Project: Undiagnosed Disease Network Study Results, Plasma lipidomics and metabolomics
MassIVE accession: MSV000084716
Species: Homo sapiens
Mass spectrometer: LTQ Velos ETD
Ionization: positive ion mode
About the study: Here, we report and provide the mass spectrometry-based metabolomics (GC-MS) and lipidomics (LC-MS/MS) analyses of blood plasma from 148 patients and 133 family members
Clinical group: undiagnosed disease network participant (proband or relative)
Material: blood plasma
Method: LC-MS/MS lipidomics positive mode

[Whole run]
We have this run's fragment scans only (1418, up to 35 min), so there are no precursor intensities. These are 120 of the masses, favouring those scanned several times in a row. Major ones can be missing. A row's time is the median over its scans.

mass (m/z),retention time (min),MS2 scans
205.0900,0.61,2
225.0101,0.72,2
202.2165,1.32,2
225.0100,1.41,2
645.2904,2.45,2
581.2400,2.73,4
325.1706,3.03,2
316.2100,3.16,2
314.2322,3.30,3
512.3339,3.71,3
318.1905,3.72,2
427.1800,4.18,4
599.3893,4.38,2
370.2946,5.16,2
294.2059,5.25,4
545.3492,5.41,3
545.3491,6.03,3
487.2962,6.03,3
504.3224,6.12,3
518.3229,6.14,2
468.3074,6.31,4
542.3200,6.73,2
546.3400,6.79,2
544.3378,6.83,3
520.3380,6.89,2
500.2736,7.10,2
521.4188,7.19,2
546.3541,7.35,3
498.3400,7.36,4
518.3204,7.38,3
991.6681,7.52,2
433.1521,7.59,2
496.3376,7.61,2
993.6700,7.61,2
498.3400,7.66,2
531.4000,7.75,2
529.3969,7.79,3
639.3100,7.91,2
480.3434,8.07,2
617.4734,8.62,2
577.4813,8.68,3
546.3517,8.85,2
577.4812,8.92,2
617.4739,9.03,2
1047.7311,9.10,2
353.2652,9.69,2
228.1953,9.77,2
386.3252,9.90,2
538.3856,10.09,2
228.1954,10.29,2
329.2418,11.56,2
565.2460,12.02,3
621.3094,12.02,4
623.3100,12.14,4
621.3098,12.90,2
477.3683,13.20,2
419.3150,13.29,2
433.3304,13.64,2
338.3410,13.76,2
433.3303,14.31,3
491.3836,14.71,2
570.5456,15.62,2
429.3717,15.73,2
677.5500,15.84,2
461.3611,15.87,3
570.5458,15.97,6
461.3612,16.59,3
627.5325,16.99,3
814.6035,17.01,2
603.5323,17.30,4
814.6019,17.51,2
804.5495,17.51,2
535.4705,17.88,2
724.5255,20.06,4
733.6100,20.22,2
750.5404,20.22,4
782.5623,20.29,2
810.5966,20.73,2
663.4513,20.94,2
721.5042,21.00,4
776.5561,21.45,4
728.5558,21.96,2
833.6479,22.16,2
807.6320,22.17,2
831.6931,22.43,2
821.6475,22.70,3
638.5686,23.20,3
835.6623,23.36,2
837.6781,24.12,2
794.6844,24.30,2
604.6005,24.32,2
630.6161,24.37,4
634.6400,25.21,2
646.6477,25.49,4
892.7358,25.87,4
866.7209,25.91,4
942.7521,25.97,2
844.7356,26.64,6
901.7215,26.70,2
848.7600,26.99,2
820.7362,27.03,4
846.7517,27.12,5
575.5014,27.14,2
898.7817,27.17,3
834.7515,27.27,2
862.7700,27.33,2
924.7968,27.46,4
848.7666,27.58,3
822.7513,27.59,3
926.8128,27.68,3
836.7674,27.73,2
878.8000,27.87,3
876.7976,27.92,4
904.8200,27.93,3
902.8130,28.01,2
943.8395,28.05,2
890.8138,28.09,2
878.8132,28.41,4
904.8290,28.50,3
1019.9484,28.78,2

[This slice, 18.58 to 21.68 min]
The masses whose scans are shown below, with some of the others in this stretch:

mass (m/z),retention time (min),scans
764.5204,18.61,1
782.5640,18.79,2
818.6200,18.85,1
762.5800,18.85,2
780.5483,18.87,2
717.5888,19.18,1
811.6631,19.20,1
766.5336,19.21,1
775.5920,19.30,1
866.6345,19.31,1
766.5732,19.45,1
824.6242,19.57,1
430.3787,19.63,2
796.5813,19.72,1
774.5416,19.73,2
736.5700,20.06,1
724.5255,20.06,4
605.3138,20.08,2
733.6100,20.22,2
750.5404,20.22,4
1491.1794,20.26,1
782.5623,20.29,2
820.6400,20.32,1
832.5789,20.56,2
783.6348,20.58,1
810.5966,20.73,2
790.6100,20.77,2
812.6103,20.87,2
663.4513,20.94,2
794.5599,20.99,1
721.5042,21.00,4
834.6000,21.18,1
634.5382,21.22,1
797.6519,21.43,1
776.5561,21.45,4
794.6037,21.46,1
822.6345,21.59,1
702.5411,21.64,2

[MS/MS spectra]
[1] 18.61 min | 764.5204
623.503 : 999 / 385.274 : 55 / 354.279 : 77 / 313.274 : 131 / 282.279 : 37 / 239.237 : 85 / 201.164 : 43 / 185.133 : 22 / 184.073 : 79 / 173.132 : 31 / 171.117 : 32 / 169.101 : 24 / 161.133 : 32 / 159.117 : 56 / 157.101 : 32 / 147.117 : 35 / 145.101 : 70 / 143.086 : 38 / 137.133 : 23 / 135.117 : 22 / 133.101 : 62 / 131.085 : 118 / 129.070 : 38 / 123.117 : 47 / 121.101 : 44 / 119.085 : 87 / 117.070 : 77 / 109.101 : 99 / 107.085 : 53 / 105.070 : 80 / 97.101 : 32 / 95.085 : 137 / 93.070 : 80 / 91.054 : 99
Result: Ion formula C43H75NO8P+; adduct and structure open. Confidence 1.00. Class: Glycerophospholipids.
Annotated peaks: m/z 91.054 C7H7+; m/z 93.070 C7H9+; m/z 95.085 C7H11+; m/z 105.070 C8H9+; m/z 107.085 C8H11+; m/z 109.101 C8H13+; m/z 117.070 C9H9+; m/z 119.085 C9H11+; m/z 121.101 C9H13+; m/z 123.117 C9H15+; m/z 131.085 C10H11+; m/z 133.101 C10H13+; m/z 145.101 C11H13+; m/z 159.117 C12H15+; m/z 184.073 C5H15NO4P+; m/z 201.164 C15H21+; m/z 239.237 C16H31O+; m/z 313.274 C19H37O3+; m/z 354.279 C24H36NO+; m/z 385.274 C25H37O3+; m/z 623.503 C41H67O4+

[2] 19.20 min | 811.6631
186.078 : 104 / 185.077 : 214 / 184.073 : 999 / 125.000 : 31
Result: Level 3: SM 42:3;O2 | C47H91N2O6P | [M+H]+.
Annotated peaks: m/z 184.073 C5H15NO4P+

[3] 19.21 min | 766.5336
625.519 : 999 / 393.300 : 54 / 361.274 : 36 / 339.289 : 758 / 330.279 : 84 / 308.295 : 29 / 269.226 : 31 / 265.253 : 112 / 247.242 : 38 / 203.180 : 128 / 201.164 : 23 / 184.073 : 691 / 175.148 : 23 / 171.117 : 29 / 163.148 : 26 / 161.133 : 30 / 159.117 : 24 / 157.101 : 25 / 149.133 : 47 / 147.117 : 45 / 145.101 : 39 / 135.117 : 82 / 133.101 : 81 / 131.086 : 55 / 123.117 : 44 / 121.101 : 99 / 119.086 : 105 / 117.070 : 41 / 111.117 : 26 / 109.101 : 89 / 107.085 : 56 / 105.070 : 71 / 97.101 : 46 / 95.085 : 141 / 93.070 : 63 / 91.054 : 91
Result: Ion formula C43H77NO8P+; adduct and structure open. Confidence 0.99. Class: Glycerophospholipids.
Annotated peaks: m/z 91.054 C7H7+; m/z 93.070 C7H9+; m/z 95.085 C7H11+; m/z 97.101 C7H13+; m/z 105.070 C8H9+; m/z 107.085 C8H11+; m/z 109.101 C8H13+; m/z 117.070 C9H9+; m/z 119.086 C9H11+; m/z 121.101 C9H13+; m/z 123.117 C9H15+; m/z 131.086 C10H11+; m/z 133.101 C10H13+; m/z 135.117 C10H15+; m/z 147.117 C11H15+; m/z 149.133 C11H17+; m/z 184.073 C5H15NO4P+; m/z 203.180 C15H23+; m/z 265.253 C18H33O+; m/z 330.279 C22H36NO+; m/z 339.289 C21H39O3+; m/z 393.300 C24H41O4+; m/z 625.519 C41H69O4+

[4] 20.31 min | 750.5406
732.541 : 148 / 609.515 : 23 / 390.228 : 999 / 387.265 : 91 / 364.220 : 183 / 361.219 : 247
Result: Ion formula probably C43H77NO7P+. A better scan would help confirm this.

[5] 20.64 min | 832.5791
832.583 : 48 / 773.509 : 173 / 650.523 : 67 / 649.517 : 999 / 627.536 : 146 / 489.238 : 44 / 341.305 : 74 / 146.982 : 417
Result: Tentatively the lipid PC 38:4 (C46H84NO8P, [M+Na]+). Confidence 0.50.
Annotated peaks: m/z 146.982 C2H5NaO4P+; m/z 341.305 C21H41O3+; m/z 489.238 C25H39NaO6P+; m/z 627.536 C41H71O4+; m/z 773.509 C43H75NaO8P+; m/z 832.583 C46H84NNaO8P+ precursor

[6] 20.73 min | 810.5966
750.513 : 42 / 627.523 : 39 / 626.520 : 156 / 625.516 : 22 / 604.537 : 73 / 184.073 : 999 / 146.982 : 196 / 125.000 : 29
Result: Ion C46H85NO8P+, likely [M+H]+ of C46H84NO8P; structure open. Confidence 0.99. Class: Glycerophospholipids.
Annotated peaks: m/z 184.073 C5H15NO4P+

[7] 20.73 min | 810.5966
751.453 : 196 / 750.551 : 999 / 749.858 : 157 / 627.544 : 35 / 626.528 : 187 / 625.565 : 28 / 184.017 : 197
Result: Ion formula probably C46H85NO8P+.

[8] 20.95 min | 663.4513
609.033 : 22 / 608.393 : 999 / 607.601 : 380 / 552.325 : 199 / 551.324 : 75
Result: Ion formula C42H64O4P+; adduct and structure open. A better scan would help confirm this.

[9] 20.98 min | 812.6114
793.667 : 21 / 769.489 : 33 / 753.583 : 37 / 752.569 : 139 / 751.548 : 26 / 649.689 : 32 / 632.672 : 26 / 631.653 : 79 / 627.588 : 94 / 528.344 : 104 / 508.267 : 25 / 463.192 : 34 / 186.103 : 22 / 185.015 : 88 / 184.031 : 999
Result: Ion C46H87NO8P+, likely [M+H]+ of C46H86NO8P; structure open. Confidence 0.87. Class: Glycerophospholipids. A better scan would help confirm this.
Annotated peaks: m/z 528.344 C28H51NO6P+; m/z 752.569 C44H81O7P+•

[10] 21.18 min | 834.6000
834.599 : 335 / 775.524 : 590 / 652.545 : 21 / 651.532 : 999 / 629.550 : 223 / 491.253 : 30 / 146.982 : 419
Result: Ion formula probably C46H86NNaO8P+. Confidence 0.59. Class: Glycerophospholipids.
Annotated peaks: m/z 146.982 C2H5NaO4P+; m/z 775.524 C43H77NaO8P+; m/z 834.599 C46H86NNaO8P+ precursor

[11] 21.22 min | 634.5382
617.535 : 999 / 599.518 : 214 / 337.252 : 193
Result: Ion formula probably C39H72NO5+. Confidence 0.89.
Annotated peaks: m/z 337.252 C24H33O+; m/z 617.535 C39H71NO4+•

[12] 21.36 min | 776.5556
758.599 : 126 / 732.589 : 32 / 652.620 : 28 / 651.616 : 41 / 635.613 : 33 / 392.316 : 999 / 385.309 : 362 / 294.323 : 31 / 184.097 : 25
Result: Ion formula C45H79NO7P+; adduct and structure open. Confidence 0.92. Class: Glycerophospholipids. A better scan would help confirm this.
Annotated peaks: m/z 385.309 C26H41O2+; m/z 392.316 C24H42NO3+

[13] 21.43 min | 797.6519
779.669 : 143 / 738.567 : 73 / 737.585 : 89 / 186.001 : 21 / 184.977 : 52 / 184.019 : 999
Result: Tentatively the lipid SM 41:3;O2 (C46H89N2O6P, [M+H]+). A better scan would help confirm this. Confidence 0.57.
Annotated peaks: m/z 737.585 C44H82O6P+

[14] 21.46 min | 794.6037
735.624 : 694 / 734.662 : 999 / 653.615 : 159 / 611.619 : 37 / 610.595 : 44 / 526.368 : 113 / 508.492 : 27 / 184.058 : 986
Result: Ion formula probably C46H85NO7P+. A better scan would help confirm this. Some main peaks are unassigned, so the spectrum may be mixed.

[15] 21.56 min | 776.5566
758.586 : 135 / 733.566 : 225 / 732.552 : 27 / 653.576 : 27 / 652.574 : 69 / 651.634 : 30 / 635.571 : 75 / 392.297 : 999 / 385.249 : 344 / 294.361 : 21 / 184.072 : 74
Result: Ion formula C45H79NO7P+; adduct and structure open. A better scan would help confirm this.

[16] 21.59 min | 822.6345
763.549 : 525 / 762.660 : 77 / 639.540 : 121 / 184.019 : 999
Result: Ion formula probably C48H89NO7P+. A better scan would help confirm this. Some main peaks are unassigned, so the spectrum may be mixed.

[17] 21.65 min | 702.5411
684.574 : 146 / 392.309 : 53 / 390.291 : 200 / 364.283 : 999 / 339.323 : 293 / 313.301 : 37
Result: Ion formula probably C39H77NO7P+. Confidence 0.71. Class: Glycerophospholipids. A better scan would help confirm this.
Annotated peaks: m/z 364.283 C22H38NO3+

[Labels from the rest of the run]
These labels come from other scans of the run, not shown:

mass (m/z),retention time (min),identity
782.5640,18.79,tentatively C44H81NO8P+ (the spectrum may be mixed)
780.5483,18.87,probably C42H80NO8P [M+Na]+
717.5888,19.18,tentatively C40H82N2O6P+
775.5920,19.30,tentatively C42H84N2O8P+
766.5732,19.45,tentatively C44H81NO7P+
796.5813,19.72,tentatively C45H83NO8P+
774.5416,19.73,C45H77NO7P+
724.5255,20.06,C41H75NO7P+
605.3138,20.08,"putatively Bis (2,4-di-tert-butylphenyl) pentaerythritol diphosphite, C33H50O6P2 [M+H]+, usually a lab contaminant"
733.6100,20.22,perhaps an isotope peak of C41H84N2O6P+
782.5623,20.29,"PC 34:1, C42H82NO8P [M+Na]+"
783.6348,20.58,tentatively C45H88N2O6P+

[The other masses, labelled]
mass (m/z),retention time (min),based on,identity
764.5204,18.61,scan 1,C43H75NO8P+
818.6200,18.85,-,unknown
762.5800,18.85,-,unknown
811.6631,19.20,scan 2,"SM 42:3;O2, C47H91N2O6P [M+H]+"
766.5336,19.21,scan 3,C43H77NO8P+
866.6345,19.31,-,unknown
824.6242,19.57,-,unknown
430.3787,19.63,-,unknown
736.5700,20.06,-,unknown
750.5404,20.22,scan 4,tentatively C43H77NO7P+
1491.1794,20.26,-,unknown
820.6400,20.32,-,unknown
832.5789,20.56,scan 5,"tentatively PC 38:4, C46H84NO8P [M+Na]+"
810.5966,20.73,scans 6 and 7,probably C46H84NO8P [M+H]+
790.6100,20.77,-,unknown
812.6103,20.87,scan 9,probably C46H86NO8P [M+H]+
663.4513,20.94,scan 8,probably C42H64O4P+
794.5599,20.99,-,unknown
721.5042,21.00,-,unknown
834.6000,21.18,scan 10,tentatively C46H86NNaO8P+
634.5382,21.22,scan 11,tentatively C39H72NO5+
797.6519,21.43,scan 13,"tentatively SM 41:3;O2, C46H89N2O6P [M+H]+"
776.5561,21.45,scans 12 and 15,probably C45H79NO7P+
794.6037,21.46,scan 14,tentatively C46H85NO7P+ (the spectrum may be mixed)
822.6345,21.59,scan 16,tentatively C48H89NO7P+ (the spectrum may be mixed)
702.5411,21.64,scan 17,tentatively C39H77NO7P+